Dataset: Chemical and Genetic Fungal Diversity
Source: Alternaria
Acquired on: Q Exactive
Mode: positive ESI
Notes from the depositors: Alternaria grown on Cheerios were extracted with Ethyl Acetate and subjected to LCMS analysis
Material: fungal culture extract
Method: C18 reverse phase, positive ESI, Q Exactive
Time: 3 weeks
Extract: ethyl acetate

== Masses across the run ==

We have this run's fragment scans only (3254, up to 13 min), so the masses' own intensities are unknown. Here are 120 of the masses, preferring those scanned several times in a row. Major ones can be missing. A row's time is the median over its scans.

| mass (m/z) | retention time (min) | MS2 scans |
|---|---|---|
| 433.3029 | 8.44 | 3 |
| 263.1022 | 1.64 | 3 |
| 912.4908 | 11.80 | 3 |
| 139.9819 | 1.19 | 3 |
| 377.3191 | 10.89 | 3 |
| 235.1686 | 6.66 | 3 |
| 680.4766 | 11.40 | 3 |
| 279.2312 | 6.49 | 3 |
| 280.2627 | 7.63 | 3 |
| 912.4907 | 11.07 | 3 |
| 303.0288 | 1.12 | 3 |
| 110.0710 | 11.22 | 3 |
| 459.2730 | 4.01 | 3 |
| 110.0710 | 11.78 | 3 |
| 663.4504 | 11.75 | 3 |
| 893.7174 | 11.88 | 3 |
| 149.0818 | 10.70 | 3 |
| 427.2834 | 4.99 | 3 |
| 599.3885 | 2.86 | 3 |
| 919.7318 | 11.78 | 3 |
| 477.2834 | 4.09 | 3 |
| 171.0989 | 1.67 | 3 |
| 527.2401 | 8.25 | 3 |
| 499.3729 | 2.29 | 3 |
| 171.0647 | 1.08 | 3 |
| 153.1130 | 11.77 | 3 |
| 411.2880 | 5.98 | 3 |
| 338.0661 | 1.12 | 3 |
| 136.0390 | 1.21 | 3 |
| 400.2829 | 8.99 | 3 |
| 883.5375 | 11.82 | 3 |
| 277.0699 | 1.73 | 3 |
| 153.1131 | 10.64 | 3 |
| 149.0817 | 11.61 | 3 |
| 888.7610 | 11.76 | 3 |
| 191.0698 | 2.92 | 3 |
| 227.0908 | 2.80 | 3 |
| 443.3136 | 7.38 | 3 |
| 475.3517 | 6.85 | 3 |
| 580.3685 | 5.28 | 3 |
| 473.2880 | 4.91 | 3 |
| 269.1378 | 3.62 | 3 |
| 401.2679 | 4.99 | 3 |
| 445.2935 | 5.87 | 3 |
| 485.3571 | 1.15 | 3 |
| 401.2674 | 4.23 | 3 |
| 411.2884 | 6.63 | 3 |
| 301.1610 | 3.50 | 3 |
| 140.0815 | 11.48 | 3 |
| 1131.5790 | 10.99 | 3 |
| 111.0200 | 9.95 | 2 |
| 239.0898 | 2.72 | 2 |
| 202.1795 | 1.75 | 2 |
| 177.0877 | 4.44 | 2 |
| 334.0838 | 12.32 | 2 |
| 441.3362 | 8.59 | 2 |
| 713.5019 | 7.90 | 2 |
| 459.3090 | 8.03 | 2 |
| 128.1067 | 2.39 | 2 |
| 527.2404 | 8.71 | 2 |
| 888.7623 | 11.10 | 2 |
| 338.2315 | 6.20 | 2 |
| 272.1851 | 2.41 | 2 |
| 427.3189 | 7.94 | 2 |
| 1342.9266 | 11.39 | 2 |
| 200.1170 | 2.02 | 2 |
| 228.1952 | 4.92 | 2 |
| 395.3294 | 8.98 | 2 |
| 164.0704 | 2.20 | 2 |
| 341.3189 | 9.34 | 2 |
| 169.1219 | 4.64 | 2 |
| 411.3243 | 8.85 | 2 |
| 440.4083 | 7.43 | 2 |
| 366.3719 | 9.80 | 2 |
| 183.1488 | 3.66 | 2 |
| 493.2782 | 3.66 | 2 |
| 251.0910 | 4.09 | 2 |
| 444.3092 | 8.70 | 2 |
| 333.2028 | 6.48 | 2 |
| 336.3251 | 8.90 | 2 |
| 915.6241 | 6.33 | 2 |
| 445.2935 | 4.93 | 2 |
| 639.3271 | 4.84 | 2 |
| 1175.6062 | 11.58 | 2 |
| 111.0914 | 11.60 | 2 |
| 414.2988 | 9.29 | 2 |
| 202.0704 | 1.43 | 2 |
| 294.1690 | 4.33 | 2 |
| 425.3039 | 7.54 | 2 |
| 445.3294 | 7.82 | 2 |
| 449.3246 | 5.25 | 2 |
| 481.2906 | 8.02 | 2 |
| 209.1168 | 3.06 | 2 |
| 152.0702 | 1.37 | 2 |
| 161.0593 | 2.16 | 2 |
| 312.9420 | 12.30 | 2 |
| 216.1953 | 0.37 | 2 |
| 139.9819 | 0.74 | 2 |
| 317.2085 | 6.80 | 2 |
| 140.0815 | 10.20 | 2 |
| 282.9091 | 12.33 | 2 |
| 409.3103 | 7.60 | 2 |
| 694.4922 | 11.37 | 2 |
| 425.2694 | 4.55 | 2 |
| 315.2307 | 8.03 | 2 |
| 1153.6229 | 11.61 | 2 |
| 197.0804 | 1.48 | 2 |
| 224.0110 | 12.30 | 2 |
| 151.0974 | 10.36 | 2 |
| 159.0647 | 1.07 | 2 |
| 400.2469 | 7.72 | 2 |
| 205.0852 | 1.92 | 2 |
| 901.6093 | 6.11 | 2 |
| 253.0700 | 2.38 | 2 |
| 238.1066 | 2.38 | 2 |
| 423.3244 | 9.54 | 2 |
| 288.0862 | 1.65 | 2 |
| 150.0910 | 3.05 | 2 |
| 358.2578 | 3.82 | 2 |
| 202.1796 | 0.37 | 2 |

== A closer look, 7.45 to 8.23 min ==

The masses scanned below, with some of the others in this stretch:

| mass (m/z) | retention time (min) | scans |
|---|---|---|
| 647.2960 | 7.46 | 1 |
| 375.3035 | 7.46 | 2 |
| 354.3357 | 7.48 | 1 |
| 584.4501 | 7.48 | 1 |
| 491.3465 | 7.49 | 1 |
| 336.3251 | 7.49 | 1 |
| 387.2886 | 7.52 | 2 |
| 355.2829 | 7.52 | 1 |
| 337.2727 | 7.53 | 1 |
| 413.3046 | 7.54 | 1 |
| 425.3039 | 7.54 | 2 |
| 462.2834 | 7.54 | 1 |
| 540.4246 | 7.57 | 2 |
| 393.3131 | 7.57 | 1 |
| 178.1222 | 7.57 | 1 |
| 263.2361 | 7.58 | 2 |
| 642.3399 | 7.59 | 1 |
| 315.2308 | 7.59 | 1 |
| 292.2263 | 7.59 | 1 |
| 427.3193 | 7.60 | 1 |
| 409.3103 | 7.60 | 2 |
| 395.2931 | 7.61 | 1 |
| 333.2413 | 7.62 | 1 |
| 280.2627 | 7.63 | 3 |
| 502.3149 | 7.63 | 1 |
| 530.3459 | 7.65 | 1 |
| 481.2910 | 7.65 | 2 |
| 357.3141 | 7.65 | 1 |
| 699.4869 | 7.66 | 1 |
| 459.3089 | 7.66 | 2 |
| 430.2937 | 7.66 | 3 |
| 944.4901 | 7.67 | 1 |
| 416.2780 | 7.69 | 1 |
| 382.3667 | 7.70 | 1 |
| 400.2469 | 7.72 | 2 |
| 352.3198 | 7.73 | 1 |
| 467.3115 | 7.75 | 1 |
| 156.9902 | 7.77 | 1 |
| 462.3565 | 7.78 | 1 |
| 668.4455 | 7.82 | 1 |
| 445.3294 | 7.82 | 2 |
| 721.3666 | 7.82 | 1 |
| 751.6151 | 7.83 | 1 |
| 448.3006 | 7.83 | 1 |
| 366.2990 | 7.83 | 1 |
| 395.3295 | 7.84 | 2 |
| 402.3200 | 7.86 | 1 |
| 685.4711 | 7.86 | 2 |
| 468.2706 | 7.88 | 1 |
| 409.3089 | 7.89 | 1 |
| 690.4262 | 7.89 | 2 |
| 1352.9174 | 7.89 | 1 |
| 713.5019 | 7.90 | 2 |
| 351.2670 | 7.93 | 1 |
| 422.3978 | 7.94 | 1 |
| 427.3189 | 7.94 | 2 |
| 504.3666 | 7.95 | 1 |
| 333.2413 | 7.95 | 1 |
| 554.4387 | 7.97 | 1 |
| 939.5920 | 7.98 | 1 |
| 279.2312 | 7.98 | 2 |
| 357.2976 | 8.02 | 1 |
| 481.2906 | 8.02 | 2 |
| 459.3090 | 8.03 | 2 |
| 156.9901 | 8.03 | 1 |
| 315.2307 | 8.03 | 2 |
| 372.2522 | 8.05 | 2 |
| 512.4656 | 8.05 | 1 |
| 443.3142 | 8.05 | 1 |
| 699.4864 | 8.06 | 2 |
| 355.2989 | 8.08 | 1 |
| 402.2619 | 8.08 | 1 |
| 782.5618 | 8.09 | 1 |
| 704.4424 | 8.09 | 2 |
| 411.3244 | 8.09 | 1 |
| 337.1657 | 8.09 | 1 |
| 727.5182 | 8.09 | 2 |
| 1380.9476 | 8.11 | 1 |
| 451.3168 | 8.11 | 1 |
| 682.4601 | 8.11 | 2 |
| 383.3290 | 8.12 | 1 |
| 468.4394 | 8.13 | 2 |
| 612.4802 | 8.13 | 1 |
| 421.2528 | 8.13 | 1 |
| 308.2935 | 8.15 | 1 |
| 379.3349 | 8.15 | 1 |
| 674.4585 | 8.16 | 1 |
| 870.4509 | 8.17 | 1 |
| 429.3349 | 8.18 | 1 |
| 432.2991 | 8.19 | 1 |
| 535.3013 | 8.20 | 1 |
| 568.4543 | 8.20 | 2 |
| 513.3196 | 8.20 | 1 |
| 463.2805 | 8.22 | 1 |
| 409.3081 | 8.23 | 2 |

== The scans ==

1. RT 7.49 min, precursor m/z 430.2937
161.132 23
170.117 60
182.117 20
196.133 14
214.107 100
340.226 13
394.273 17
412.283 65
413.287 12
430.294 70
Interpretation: C26H39NO4, [M+H]+, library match (level 2). SMILES CCC(C)c1c(O)c(C(=O)C2C3C(C)CC(C)CC3C=CC2C2(C)OC2C)c(O)n1C.
Annotated peaks: 430.294 = C26H40NO4+ precursor; 412.283 = C26H38NO3+ (loss of H2O); 394.273 = C26H36NO2+ (loss of 2 H2O); 340.226 = C22H30NO2+ (loss of C4H10O2); 214.107 = C10H16NO4+; 196.133 = C11H18NO2+; 182.117 = C10H16NO2+; 170.117 = C9H16NO2+ (*c1c(O)c(C(C)CC)n(C)c1O); 161.132 = C12H17+

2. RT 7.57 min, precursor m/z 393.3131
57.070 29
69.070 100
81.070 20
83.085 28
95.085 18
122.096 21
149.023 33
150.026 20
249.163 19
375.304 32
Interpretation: The ion is C28H41O+.
Annotated peaks: 375.304 = C28H39+ (loss of H2O); 249.163 = C19H21+; 95.085 = C7H11+; 83.085 = C6H11+; 81.070 = C6H9+; 69.070 = C5H9+; 57.070 = C4H9+

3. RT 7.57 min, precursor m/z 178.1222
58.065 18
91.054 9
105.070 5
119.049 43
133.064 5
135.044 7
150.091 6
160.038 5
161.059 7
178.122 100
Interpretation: Ion C11H16NO+, likely [M+H]+ of C11H15NO; structure open.
Annotated peaks: 178.122 = C11H16NO+ precursor; 150.091 = C9H12NO+ (loss of C2H4); 133.064 = C9H9O+ (loss of C2H7N); 119.049 = C8H7O+ (loss of C3H9N); 105.070 = C8H9+ (loss of C3H7NO); 91.054 = C7H7+ (loss of C4H9NO); 58.065 = C3H8N+

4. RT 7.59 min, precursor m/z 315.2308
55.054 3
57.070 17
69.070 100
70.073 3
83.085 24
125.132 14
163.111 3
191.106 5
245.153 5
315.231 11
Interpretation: The ion is C21H31O2+.
Annotated peaks: 315.231 = C21H31O2+ precursor; 245.153 = C16H21O2+ (loss of C5H10); 191.106 = C12H15O2+; 125.132 = C9H17+; 83.085 = C6H11+; 69.070 = C5H9+; 57.070 = C4H9+

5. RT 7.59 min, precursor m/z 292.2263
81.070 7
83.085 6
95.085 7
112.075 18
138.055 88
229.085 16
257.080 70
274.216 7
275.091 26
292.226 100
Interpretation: The ion is C18H30NO2+.

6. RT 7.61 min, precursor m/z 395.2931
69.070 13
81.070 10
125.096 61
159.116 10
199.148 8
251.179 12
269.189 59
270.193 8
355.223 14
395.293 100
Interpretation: Level 4: C27H39O2+.
Annotated peaks: 395.293 = C27H39O2+ precursor; 269.189 = C19H25O+; 251.179 = C19H23+; 199.148 = C15H19+; 159.116 = C12H15+; 125.096 = C8H13O+; 81.070 = C6H9+; 69.070 = C5H9+

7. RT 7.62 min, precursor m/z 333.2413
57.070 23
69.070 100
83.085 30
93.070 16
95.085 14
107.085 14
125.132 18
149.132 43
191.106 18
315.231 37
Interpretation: Ion C21H33O3+, likely [M+H]+ of C21H32O3; structure open.
Structure candidates for C21H32O3 [M+H]+, most likely first: Demethylincisterol A3, CC(C)C(C)C=CC(C)C1CCC2C3=CC(=O)OC3(O)CCC21C 0.33; Camphosterol A, CC(C=CC(C)C1CCC2C3=CC(=O)OC3CCC21C)C(C)CO 0.12; Fusariumin C, CCC(C)C(C)C=CC(C)C1CCC2=C(C(=O)O)C(=O)CCC21C 0.05; Fusosteride A, CC(C)C(C)C=CC(C)C1CCC2=C(CC(=O)O)C(=O)CCC21C 0.05; something else 0.45
Annotated peaks: 315.231 = C21H31O2+ (loss of H2O); 191.106 = C12H15O2+; 149.132 = C11H17+; 125.132 = C9H17+; 107.085 = C8H11+; 95.085 = C7H11+; 93.070 = C7H9+; 83.085 = C6H11+; 69.070 = C5H9+; 57.070 = C4H9+

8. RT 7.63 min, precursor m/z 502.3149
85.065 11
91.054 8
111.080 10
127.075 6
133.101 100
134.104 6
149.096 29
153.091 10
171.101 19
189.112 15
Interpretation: Level 3: C29H40O6 | [M+NH4]+ | CCCc1ccc(C2OC(C(O)CO)C3OC(c4ccc(CCC)cc4)OC(CCC)C3O2)cc1 or isomer.
Annotated peaks: 189.112 = C9H17O4+; 171.101 = C9H15O3+; 153.091 = C9H13O2+; 149.096 = C10H13O+; 133.101 = C10H13+; 91.054 = C7H7+; 85.065 = C5H9O+

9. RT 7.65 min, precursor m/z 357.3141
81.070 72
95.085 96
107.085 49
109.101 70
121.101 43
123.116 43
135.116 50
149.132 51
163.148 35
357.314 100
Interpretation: The ion is C25H41O+.
Annotated peaks: 357.314 = C25H41O+ precursor; 163.148 = C12H19+; 149.132 = C11H17+; 135.116 = C10H15+; 123.116 = C9H15+; 121.101 = C9H13+; 109.101 = C8H13+; 107.085 = C8H11+; 95.085 = C7H11+; 81.070 = C6H9+

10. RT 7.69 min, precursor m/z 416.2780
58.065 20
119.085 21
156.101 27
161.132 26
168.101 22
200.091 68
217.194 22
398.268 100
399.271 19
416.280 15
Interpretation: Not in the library, but it fragments like a known compound (CCC(C)c1c(O)c(C(=O)C2C3C(C)CC(C)CC3C=CC2C2(C)OC2C)c(O)n1C) offset by -14.0157 = -CH2. So [M+H]+ of C25H37NO4. Suggests one CH2 fewer (demethylated form or lower homolog). The formula is firmer than the structure.
Annotated peaks: 416.280 = C25H38NO4+ precursor; 398.268 = C25H36NO3+ (loss of H2O); 217.194 = C16H25+; 200.091 = C9H14NO4+; 168.101 = C9H14NO2+; 161.132 = C12H17+; 156.101 = C8H14NO2+; 119.085 = C9H11+

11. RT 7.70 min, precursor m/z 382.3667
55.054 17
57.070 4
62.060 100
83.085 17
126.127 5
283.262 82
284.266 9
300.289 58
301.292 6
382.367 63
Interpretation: [M+H]+ of NAE 22:1, C24H47NO2 (rule-based lipid annotation).
Annotated peaks: 382.367 = C24H48NO2+ precursor; 300.289 = C18H38NO2+ (loss of C6H10); 283.262 = C18H35O2+ (loss of C6H13N); 126.127 = C8H16N+; 83.085 = C6H11+; 62.060 = C2H8NO+; 55.054 = C4H7+

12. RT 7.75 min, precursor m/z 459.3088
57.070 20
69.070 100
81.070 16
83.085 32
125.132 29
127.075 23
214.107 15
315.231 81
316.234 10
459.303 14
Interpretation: The ion is C28H43O5+. Class: Prenol lipids.
Annotated peaks: 315.231 = C21H31O2+; 127.075 = C7H11O2+; 125.132 = C9H17+; 83.085 = C6H11+; 81.070 = C6H9+; 69.070 = C5H9+; 57.070 = C4H9+

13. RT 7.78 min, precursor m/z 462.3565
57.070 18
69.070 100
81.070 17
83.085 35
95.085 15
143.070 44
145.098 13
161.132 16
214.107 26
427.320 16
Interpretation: The ion is C28H48NO4+.
Annotated peaks: 427.320 = C28H43O3+ (loss of H2O + NH3); 214.107 = C10H16NO4+; 161.132 = C12H17+; 143.070 = C7H11O3+; 95.085 = C7H11+; 83.085 = C6H11+; 81.070 = C6H9+; 69.070 = C5H9+; 57.070 = C4H9+

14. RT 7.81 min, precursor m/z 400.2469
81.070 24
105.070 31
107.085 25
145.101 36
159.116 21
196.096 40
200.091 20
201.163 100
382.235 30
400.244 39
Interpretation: Ion C24H34NO4+, likely [M+H]+ of C24H33NO4; structure open.
Structure candidates for C24H33NO4 [M+H]+, most likely first: CC=CC=CC1C=CC2CC(C)CCC2C1(C)C(=O)C1C(=O)NC(C(C)O)C1=O 0.17; CC=CC=CC1C=CC2CC(C)CCC2C1(C)C(=O)C1=C(O)C(CO)N(C)C1=O (in silico) 0.07; something else 0.76
Annotated peaks: 400.244 = C24H34NO4+ precursor; 201.163 = C15H21+; 200.091 = C9H14NO4+; 196.096 = C10H14NO3+; 159.116 = C12H15+; 145.101 = C11H13+; 107.085 = C8H11+; 105.070 = C8H9+; 81.070 = C6H9+

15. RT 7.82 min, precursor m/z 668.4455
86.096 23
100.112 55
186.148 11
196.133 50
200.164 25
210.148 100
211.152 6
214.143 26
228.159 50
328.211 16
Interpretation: The ion is C35H62N3O9+. Class: Peptidomimetics.
Annotated peaks: 328.211 = C17H30NO5+; 228.159 = C12H22NO3+; 214.143 = C11H20NO3+; 210.148 = C12H20NO2+; 200.164 = C11H22NO2+; 196.133 = C11H18NO2+; 186.148 = C10H20NO2+; 100.112 = C6H14N+; 86.096 = C5H12N+

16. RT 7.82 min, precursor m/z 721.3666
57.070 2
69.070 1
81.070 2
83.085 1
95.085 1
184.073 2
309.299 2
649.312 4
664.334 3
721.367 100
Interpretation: Low-mass fragments fit 95.085 C7H11+, 83.085 C6H11+, 81.070 C6H9+, 69.070 C5H9+, 57.070 C4H9+. No confident formula. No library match.

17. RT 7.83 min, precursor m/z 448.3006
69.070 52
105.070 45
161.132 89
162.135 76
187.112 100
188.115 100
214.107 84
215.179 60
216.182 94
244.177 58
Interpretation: Low-mass fragments fit 161.132 C12H17+, 105.070 C8H9+, 69.070 C5H9+. Ranked ion formulas (unconfirmed): C21H42N3O7+ 0.26. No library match.

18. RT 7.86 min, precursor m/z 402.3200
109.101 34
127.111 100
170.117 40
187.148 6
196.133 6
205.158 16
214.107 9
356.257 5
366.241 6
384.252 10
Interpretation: Ion formula probably C22H44NO5+.
Annotated peaks: 214.107 = C10H16NO4+; 205.158 = C14H21O+; 196.133 = C11H18NO2+; 187.148 = C14H19+; 170.117 = C9H16NO2+; 127.111 = C8H15O+; 109.101 = C8H13+

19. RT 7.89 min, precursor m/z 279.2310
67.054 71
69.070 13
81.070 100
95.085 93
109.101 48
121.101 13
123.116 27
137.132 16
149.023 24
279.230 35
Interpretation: The ion is C18H31O2+.
Annotated peaks: 279.230 = C18H31O2+ precursor; 137.132 = C10H17+; 123.116 = C9H15+; 121.101 = C9H13+; 109.101 = C8H13+; 95.085 = C7H11+; 81.070 = C6H9+; 69.070 = C5H9+; 67.054 = C5H7+

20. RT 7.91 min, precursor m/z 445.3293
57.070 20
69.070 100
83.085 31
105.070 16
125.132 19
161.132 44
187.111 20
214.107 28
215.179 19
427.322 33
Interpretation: The ion is C28H45O4+.
Structure candidates for C28H44O4 [M+H]+, most likely first: CC(C)C(C)C=CC(C)C1CCC2C1(C)CCC1C23OOC2(CC(O)CCC12C)C1OC13 0.08; CC(C)C(C)C=CC(C)C1CCC2C1(C)CCC1C23OOC2(C=C3O)CC(O)CCC12C 0.03; something else 0.89
Annotated peaks: 215.179 = C16H23+; 187.111 = C13H15O+; 161.132 = C12H17+; 125.132 = C9H17+; 105.070 = C8H9+; 83.085 = C6H11+; 69.070 = C5H9+; 57.070 = C4H9+

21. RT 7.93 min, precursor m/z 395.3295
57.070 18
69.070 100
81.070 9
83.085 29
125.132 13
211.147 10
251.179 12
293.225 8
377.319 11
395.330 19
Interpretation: The ion is C28H43O+.
Annotated peaks: 395.330 = C28H43O+ precursor; 377.319 = C28H41+ (loss of H2O); 293.225 = C22H29+; 251.179 = C19H23+; 211.147 = C16H19+; 125.132 = C9H17+; 83.085 = C6H11+; 81.070 = C6H9+; 69.070 = C5H9+; 57.070 = C4H9+

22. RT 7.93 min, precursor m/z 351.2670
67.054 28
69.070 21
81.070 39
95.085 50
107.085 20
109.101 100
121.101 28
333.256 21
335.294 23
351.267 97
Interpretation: The ion is C25H35O+.
Annotated peaks: 351.267 = C25H35O+ precursor; 333.256 = C25H33+ (loss of H2O); 121.101 = C9H13+; 109.101 = C8H13+; 107.085 = C8H11+; 95.085 = C7H11+; 81.070 = C6H9+; 69.070 = C5H9+; 67.054 = C5H7+

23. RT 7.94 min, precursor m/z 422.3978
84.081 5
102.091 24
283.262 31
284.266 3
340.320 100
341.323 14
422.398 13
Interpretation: The ion is C27H52NO2+.
Annotated peaks: 422.398 = C27H52NO2+ precursor; 340.320 = C21H42NO2+ (loss of C6H10); 283.262 = C18H35O2+; 102.091 = C5H12NO+; 84.081 = C5H10N+

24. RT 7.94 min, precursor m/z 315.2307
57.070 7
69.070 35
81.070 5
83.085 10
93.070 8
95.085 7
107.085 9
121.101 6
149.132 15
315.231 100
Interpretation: The ion is C21H31O2+.
Annotated peaks: 315.231 = C21H31O2+ precursor; 149.132 = C11H17+; 121.101 = C9H13+; 107.085 = C8H11+; 95.085 = C7H11+; 93.070 = C7H9+; 83.085 = C6H11+; 81.070 = C6H9+; 69.070 = C5H9+; 57.070 = C4H9+

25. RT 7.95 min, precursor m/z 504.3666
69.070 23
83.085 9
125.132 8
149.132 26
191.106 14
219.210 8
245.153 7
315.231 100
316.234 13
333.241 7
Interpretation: The ion is C30H50NO5+.
Annotated peaks: 333.241 = C21H33O3+; 315.231 = C21H31O2+; 245.153 = C16H21O2+; 219.210 = C16H27+; 191.106 = C12H15O2+; 149.132 = C11H17+; 125.132 = C9H17+; 83.085 = C6H11+; 69.070 = C5H9+

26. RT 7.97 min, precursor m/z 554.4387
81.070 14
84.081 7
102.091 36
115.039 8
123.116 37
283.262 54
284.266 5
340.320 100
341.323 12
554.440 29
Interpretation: The ion is C32H60NO6+. Class: Fatty Acyls.
Annotated peaks: 554.440 = C32H60NO6+ precursor; 340.320 = C21H42NO2+; 283.262 = C18H35O2+; 123.116 = C9H15+; 115.039 = C5H7O3+; 102.091 = C5H12NO+; 84.081 = C5H10N+; 81.070 = C6H9+

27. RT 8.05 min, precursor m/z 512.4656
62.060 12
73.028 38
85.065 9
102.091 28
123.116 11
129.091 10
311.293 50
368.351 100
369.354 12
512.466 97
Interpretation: The ion is C31H62NO4+.
Annotated peaks: 512.466 = C31H62NO4+ precursor; 368.351 = C23H46NO2+; 311.293 = C20H39O2+; 129.091 = C7H13O2+; 123.116 = C9H15+; 102.091 = C5H12NO+; 85.065 = C5H9O+; 73.028 = C3H5O2+; 62.060 = C2H8NO+

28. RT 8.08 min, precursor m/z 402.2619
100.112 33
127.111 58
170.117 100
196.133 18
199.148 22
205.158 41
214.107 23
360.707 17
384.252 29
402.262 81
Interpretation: Ion C24H36NO4+, likely [M+H]+ of C24H35NO4; structure open.
Annotated peaks: 402.262 = C24H36NO4+ precursor; 384.252 = C24H34NO3+ (loss of H2O); 214.107 = C10H16NO4+; 205.158 = C14H21O+; 199.148 = C15H19+; 196.133 = C11H18NO2+; 170.117 = C9H16NO2+; 127.111 = C8H15O+; 100.112 = C6H14N+

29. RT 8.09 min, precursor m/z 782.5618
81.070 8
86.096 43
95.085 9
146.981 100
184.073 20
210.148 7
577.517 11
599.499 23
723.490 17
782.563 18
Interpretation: Lipid PC 34:1 (C42H82NO8P, [M+Na]+); chains and positions are not fixed.
Annotated peaks: 782.563 = C42H82NNaO8P+ precursor; 723.490 = C39H73NaO8P+ (loss of C3H9N); 599.499 = C37H68NaO4+; 210.148 = C12H20NO2+; 146.981 = C2H5NaO4P+; 95.085 = C7H11+; 86.096 = C5H12N+; 81.070 = C6H9+

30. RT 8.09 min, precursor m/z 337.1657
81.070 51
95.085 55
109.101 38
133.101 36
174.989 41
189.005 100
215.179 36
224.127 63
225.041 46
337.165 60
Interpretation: Low-mass fragments fit 133.101 C10H13+, 109.101 C8H13+, 95.085 C7H11+, 81.070 C6H9+. No confident formula. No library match.

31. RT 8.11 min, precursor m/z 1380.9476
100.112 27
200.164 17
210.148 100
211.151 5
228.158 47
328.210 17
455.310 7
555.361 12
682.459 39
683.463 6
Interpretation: [2M+NH4]+ of C36H63N3O9; a weak lead is Enniatin A, CCC(C)C1C(=O)OC(C(C)C)C(=O)N(C)C(C(C)CC)C(=O)OC(C(C)C)C(=O)N(C)C(C(C)CC)C(=O)OC(C(C)C)C(=O)N1C or something close to it. Class: Peptidomimetics. Another ion of the same compound would help confirm this.
Annotated peaks: 455.310 = C24H43N2O6+; 328.210 = C17H30NO5+; 228.158 = C12H22NO3+; 210.148 = C12H20NO2+; 200.164 = C11H22NO2+; 100.112 = C6H14N+

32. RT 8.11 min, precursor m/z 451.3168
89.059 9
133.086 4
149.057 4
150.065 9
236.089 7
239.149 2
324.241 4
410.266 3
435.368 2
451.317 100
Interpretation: Ion C28H44NaO3+, likely [M+Na]+ of C28H44O3; structure open.
Annotated peaks: 451.317 = C28H44NaO3+ precursor; 324.241 = C21H33NaO+•; 149.057 = C7H10NaO2+

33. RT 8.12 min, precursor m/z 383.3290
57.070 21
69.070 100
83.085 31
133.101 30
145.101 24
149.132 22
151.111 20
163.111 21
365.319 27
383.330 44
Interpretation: The ion is C27H43O+.
Annotated peaks: 383.330 = C27H43O+ precursor; 365.319 = C27H41+ (loss of H2O); 163.111 = C11H15O+; 151.111 = C10H15O+; 149.132 = C11H17+; 145.101 = C11H13+; 133.101 = C10H13+; 83.085 = C6H11+; 69.070 = C5H9+; 57.070 = C4H9+

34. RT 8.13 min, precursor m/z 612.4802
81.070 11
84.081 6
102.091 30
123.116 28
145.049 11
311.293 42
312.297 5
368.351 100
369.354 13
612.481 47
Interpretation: Ion formula probably C35H66NO7+.
Structure candidates for C35H65NO7 [M+H]+, most likely first: CCCCCCCCCCCCCCCCCC(=O)OCCN1C(C)(C)CC(OC(=O)CCC(=O)OCCO)CC1(C)C (in silico) 0.20; something else 0.80
Annotated peaks: 612.481 = C35H66NO7+ precursor; 368.351 = C23H46NO2+; 311.293 = C20H39O2+; 145.049 = C6H9O4+; 123.116 = C9H15+; 102.091 = C5H12NO+; 84.081 = C5H10N+; 81.070 = C6H9+

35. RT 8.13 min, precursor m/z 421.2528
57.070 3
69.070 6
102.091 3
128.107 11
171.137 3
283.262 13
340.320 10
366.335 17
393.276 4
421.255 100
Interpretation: Low-mass fragments fit 128.107 C7H14NO+, 102.091 C5H12NO+, 69.070 C5H9+, 57.070 C4H9+. No confident formula. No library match.

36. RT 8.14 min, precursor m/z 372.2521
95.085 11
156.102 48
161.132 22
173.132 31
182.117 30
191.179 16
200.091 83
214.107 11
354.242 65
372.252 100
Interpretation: Ion C23H34NO3+, likely [M+H]+ of C23H33NO3; structure open. A better scan would help confirm this.
Annotated peaks: 372.252 = C23H34NO3+ precursor; 354.242 = C23H32NO2+ (loss of H2O); 191.179 = C14H23+; 182.117 = C10H16NO2+; 173.132 = C13H17+; 161.132 = C12H17+; 156.102 = C8H14NO2+; 95.085 = C7H11+

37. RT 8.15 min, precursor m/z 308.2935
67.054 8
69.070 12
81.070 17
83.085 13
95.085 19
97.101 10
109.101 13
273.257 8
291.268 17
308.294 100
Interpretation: Ion C20H38NO+, likely [M+H]+ of C20H37NO; structure open.
Annotated peaks: 308.294 = C20H38NO+ precursor; 291.268 = C20H35O+ (loss of NH3); 273.257 = C20H33+ (loss of H2O + NH3); 109.101 = C8H13+; 97.101 = C7H13+; 95.085 = C7H11+; 83.085 = C6H11+; 81.070 = C6H9+; 69.070 = C5H9+; 67.054 = C5H7+

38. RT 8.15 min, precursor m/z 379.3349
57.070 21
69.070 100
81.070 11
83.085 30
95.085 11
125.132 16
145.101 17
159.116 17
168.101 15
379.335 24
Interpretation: The ion is C28H43+.
Structure candidates, most likely first: Ergosterol, CC(C)C(C)C=CC(C)C1CCC2C3=CC=C4CC(O)CCC4(C)C3CCC21C as [M+H-H2O]+ 0.26; CC(C)C(C)C=CC(C)C1CCC2C3C(O)C=C4CC(O)CCC4(C)C3CCC12C as [M+H-2H2O]+ 0.08; CC1=C(C=CC2=CCCC3(C)C2CCC3C(C)C=CC(C)C(C)C)CC(O)CC1 as [M+H-H2O]+ 0.04; ergosta-7,22-diene-3beta,6beta-diol, CC(C)C(C)C=CC(C)C1CCC2C3=CC(O)C4CC(O)CCC4(C)C3CCC21C as [M+H-2H2O]+ 0.03; something else 0.59
Annotated peaks: 379.335 = C28H43+ precursor; 159.116 = C12H15+; 145.101 = C11H13+; 125.132 = C9H17+; 95.085 = C7H11+; 83.085 = C6H11+; 81.070 = C6H9+; 69.070 = C5H9+; 57.070 = C4H9+

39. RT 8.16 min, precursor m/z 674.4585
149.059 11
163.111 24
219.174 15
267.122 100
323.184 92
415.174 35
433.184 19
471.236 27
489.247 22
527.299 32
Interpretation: [M+NH4]+ of C39H60O8, probably CC(C)(C)c1cc(CCC(=O)OCC(CO)(CO)COC(=O)CCc2cc(C(C)(C)C)c(O)c(C(C)(C)C)c2)cc(C(C)(C)C)c1O.
Structure candidates for C39H60O8 [M+NH4]+, most likely first: CC(C)(C)c1cc(CCC(=O)OCC(CO)(CO)COC(=O)CCc2cc(C(C)(C)C)c(O)c(C(C)(C)C)c2)cc(C(C)(C)C)c1O 0.77; something else 0.23
Annotated peaks: 489.247 = C27H37O8+; 433.184 = C23H29O8+; 323.184 = C18H27O5+; 267.122 = C14H19O5+; 219.174 = C15H23O+ (*Cc1cc(C(C)(C)C)c(O)c(C(C)(C)C)c1); 163.111 = C11H15O+; 149.059 = C9H9O2+

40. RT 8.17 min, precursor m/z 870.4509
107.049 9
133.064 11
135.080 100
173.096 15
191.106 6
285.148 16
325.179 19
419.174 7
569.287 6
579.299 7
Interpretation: Ion formula probably C54H64NO9+. A better scan would help confirm this.
Structure candidates for C54H60O9 [M+NH4]+, most likely first: CC1(C)c2ccc(cc2)OCC(O)COc2ccc(cc2)C(C)(C)c2ccc(cc2)OCC(O)COc2ccc(cc2)C(C)(C)c2ccc(cc2)OCC(O)COc2ccc1cc2 0.10; CC(C)(c1ccc(O)cc1)c1ccc(OCC(O)COc2ccc(C(C)(C)c3ccc(OCC(O)COc4ccc(C(C)(C)c5ccc(OCC6CO6)cc5)cc4)cc3)cc2)cc1 (in silico) 0.04; something else 0.86
Annotated peaks: 569.287 = C36H41O6+; 325.179 = C21H25O3+; 285.148 = C18H21O3+; 191.106 = C12H15O2+; 173.096 = C12H13O+; 135.080 = C9H11O+; 133.064 = C9H9O+; 107.049 = C7H7O+

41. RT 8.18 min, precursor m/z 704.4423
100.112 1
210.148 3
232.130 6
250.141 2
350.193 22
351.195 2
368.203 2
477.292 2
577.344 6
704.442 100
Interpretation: Level 2: Enniatin A | C36H63N3O9 | [M+Na]+ | CCC(C)C1C(=O)OC(C(C)C)C(=O)N(C)C(C(C)CC)C(=O)OC(C(C)C)C(=O)N(C)C(C(C)CC)C(=O)OC(C(C)C)C(=O)N1C A positional isomer or stereoisomer could give the same spectrum.
Annotated peaks: 704.442 = C36H63N3NaO9+ precursor; 577.344 = C29H50N2NaO8+; 477.292 = C24H42N2NaO6+; 250.141 = C12H21NNaO3+; 232.130 = C12H19NNaO2+; 210.148 = C12H20NO2+; 100.112 = C6H14N+

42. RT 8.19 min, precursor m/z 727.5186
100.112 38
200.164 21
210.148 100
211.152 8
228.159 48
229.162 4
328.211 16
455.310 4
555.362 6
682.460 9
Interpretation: Ion formula probably C38H71N4O9+.
Annotated peaks: 682.460 = C36H64N3O9+ (loss of C2H7N); 555.362 = C29H51N2O8+; 455.310 = C24H43N2O6+; 328.211 = C17H30NO5+; 228.159 = C12H22NO3+; 210.148 = C12H20NO2+; 200.164 = C11H22NO2+; 100.112 = C6H14N+

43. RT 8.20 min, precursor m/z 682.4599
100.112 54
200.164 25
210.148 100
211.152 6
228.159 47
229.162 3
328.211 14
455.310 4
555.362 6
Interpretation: Comes out with scan 41, and together they fit one molecule, C36H63N3O9, as [M+Na]+ there and [M+H]+ here. Enniatin A, C36H63N3O9, [M+H]+, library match (level 2). SMILES CC(C)C1OC(=O)C(C(C)CC)N(C)C(=O)C(C(C)C)OC(=O)C(C(C)CC)N(C)C(=O)C(C(C)C)OC(=O)C(C(C)CC)N(C)C1=O Regioisomers cannot be ruled out by MS2.
Annotated peaks: 555.362 = C29H51N2O8+; 455.310 = C24H43N2O6+; 328.211 = C17H30NO5+; 228.159 = C12H22NO3+; 210.148 = C12H20NO2+; 200.164 = C11H22NO2+; 100.112 = C6H14N+

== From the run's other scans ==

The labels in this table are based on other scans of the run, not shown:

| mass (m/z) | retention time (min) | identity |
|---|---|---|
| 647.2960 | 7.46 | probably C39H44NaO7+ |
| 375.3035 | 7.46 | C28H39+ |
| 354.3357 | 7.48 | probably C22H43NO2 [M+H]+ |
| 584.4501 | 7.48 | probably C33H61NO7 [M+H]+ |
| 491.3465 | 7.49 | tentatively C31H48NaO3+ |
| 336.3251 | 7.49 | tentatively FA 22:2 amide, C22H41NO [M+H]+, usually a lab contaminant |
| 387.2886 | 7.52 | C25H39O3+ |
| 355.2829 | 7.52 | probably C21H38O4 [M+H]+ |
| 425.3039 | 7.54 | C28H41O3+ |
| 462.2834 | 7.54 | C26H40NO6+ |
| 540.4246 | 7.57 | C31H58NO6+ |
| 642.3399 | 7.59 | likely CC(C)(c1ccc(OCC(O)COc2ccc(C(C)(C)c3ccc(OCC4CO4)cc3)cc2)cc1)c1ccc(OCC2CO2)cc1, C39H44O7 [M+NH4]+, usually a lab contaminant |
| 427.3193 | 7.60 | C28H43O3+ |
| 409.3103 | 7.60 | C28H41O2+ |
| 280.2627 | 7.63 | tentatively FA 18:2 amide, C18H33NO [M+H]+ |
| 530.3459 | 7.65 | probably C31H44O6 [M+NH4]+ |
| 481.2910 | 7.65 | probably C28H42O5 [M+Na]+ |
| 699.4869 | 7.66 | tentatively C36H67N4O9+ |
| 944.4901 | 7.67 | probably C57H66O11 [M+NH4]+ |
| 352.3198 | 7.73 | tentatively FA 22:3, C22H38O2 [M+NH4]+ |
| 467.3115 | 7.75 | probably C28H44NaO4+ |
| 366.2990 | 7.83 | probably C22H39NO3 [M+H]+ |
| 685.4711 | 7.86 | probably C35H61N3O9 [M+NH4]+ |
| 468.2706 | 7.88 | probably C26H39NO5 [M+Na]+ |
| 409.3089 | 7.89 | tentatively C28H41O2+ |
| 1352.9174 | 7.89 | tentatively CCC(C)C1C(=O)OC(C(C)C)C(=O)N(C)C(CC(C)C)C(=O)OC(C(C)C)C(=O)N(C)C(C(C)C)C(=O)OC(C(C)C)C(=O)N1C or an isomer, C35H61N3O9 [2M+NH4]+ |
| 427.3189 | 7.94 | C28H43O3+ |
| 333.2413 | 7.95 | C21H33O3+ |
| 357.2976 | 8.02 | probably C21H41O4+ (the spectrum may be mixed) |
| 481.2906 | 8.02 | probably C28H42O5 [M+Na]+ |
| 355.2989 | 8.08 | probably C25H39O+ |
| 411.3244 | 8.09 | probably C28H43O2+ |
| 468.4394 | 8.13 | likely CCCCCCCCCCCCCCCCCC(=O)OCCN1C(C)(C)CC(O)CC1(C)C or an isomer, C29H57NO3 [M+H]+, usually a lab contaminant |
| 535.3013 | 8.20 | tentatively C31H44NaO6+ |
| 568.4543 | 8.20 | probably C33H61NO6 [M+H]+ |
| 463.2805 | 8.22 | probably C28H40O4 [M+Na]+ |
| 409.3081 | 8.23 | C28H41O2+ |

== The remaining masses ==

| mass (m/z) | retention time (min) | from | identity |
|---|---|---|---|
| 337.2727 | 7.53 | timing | probably [M+H-H2O]+ of the molecule that gives 355.2829 (C21H38O4) |
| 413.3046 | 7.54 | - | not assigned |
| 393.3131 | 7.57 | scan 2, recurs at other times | C28H41O+ (perhaps background, or a peak's tail) |
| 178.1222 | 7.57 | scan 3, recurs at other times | probably C11H15NO [M+H]+ (perhaps background, or a peak's tail) |
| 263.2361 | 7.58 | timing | probably [M+H-NH3]+ of the molecule that gives 280.2627 (tentatively FA 18:2 amide) |
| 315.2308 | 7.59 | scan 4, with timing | probably [M+H-H2O]+ of the molecule that gives 333.2413 (C21H32O3) |
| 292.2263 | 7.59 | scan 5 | probably C18H30NO2+ |
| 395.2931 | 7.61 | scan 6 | C27H39O2+ |
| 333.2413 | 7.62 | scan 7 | probably C21H32O3 [M+H]+ |
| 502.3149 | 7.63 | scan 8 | tentatively CCCc1ccc(C2OC(C(O)CO)C3OC(c4ccc(CCC)cc4)OC(CCC)C3O2)cc1 or an isomer, C29H40O6 [M+NH4]+ |
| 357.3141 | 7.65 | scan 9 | C25H41O+ |
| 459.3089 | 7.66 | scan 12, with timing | probably [M+H]+ of the molecule that gives 481.2910 (C28H42O5) |
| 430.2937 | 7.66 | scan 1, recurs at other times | putatively CCC(C)c1c(O)c(C(=O)C2C3C(C)CC(C)CC3C=CC2C2(C)OC2C)c(O)n1C, C26H39NO4 [M+H]+ (perhaps background, or a peak's tail) |
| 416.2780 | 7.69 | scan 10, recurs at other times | probably C25H37NO4 [M+H]+ (perhaps background, or a peak's tail) |
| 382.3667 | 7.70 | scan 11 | NAE 22:1, C24H47NO2 [M+H]+ |
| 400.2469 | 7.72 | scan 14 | probably C24H33NO4 [M+H]+ |
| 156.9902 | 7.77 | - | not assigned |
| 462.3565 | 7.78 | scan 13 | C28H48NO4+ |
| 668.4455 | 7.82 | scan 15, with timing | probably [M+H]+ of the molecule that gives 685.4711 (C35H61N3O9) |
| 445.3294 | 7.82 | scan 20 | C28H45O4+ |
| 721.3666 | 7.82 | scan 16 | not assigned |
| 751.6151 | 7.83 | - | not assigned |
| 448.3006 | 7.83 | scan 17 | not assigned |
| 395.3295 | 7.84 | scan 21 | C28H43O+ |
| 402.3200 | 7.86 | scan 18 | tentatively C22H44NO5+ |
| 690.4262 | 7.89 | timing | probably [M+Na]+ of the molecule that gives 685.4711 (C35H61N3O9) |
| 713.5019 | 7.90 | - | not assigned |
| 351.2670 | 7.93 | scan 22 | C25H35O+ |
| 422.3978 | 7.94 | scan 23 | C27H52NO2+ |
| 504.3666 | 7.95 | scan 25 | C30H50NO5+ |
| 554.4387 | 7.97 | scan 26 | C32H60NO6+ |
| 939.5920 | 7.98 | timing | probably [2M+Na]+ of the molecule that gives 481.2906 (C28H42O5) |
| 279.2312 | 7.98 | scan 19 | C18H31O2+ |
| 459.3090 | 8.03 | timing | probably [M+H]+ of the molecule that gives 481.2906 (C28H42O5) |
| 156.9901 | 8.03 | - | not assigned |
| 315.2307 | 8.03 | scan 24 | C21H31O2+ |
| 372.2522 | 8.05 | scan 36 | probably C23H33NO3 [M+H]+ |
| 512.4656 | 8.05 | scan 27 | C31H62NO4+ |
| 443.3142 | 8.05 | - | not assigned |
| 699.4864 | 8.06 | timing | probably [M+NH4]+ of the molecule that gives 682.4601 (putatively Enniatin A or an isomer) |
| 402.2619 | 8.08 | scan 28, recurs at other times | probably C24H35NO4 [M+H]+ (perhaps background, or a peak's tail) |
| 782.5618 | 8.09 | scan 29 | PC 34:1, C42H82NO8P [M+Na]+ |
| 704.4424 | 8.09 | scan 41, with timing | probably [M+Na]+ of the molecule that gives 682.4601 (putatively Enniatin A or an isomer) |
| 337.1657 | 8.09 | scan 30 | not assigned |
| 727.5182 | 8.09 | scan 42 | tentatively C38H71N4O9+ |
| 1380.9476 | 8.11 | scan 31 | tentatively Enniatin A or an isomer, C36H63N3O9 [2M+NH4]+ |
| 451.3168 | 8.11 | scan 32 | probably C28H44O3 [M+Na]+ |
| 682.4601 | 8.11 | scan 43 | putatively Enniatin A or an isomer, C36H63N3O9 [M+H]+ |
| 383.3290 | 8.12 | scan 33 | C27H43O+ |
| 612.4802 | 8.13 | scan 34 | tentatively C35H66NO7+ |
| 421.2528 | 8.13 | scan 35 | not assigned |
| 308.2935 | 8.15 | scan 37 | probably C20H37NO [M+H]+ |
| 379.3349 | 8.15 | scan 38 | C28H43+ |
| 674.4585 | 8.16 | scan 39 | likely CC(C)(C)c1cc(CCC(=O)OCC(CO)(CO)COC(=O)CCc2cc(C(C)(C)C)c(O)c(C(C)(C)C)c2)cc(C(C)(C)C)c1O, C39H60O8 [M+NH4]+, usually a lab contaminant |
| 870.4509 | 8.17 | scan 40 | tentatively C54H64NO9+ |
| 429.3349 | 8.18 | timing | probably [M+H]+ of the molecule that gives 451.3168 (C28H44O3) |
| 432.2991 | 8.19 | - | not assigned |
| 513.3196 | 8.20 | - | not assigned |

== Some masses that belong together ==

- At 7.52 min, 2 masses probably come from one molecule, C21H38O4: 355.2829 [M+H]+ and 337.2727 [M+H-H2O]+.
- At 7.62 min, 2 masses probably come from one molecule, C21H32O3: 333.2413 [M+H]+ and 315.2308 [M+H-H2O]+.
- At 7.63 min, 2 masses probably come from one molecule, tentatively FA 18:2 amide (C18H33NO): 280.2627 [M+H]+ and 263.2361 [M+H-NH3]+.
- At 7.65 min, 2 masses probably come from one molecule, C28H42O5: 481.2910 [M+Na]+ and 459.3089 [M+H]+.
- At 7.86 min, 3 masses probably come from one molecule, C35H61N3O9: 685.4711 [M+NH4]+, 668.4455 [M+H]+ and 690.4262 [M+Na]+.
- At 8.02 min, 3 masses probably come from one molecule, C28H42O5: 481.2906 [M+Na]+, 459.3090 [M+H]+ and 939.5920 [2M+Na]+.
- At 8.11 min, 2 masses probably come from one molecule, C28H44O3: 451.3168 [M+Na]+ and 429.3349 [M+H]+.
- At 8.11 min, 3 masses probably come from one molecule, putatively Enniatin A or an isomer (C36H63N3O9): 682.4601 [M+H]+, 704.4424 [M+Na]+ and 699.4864 [M+NH4]+.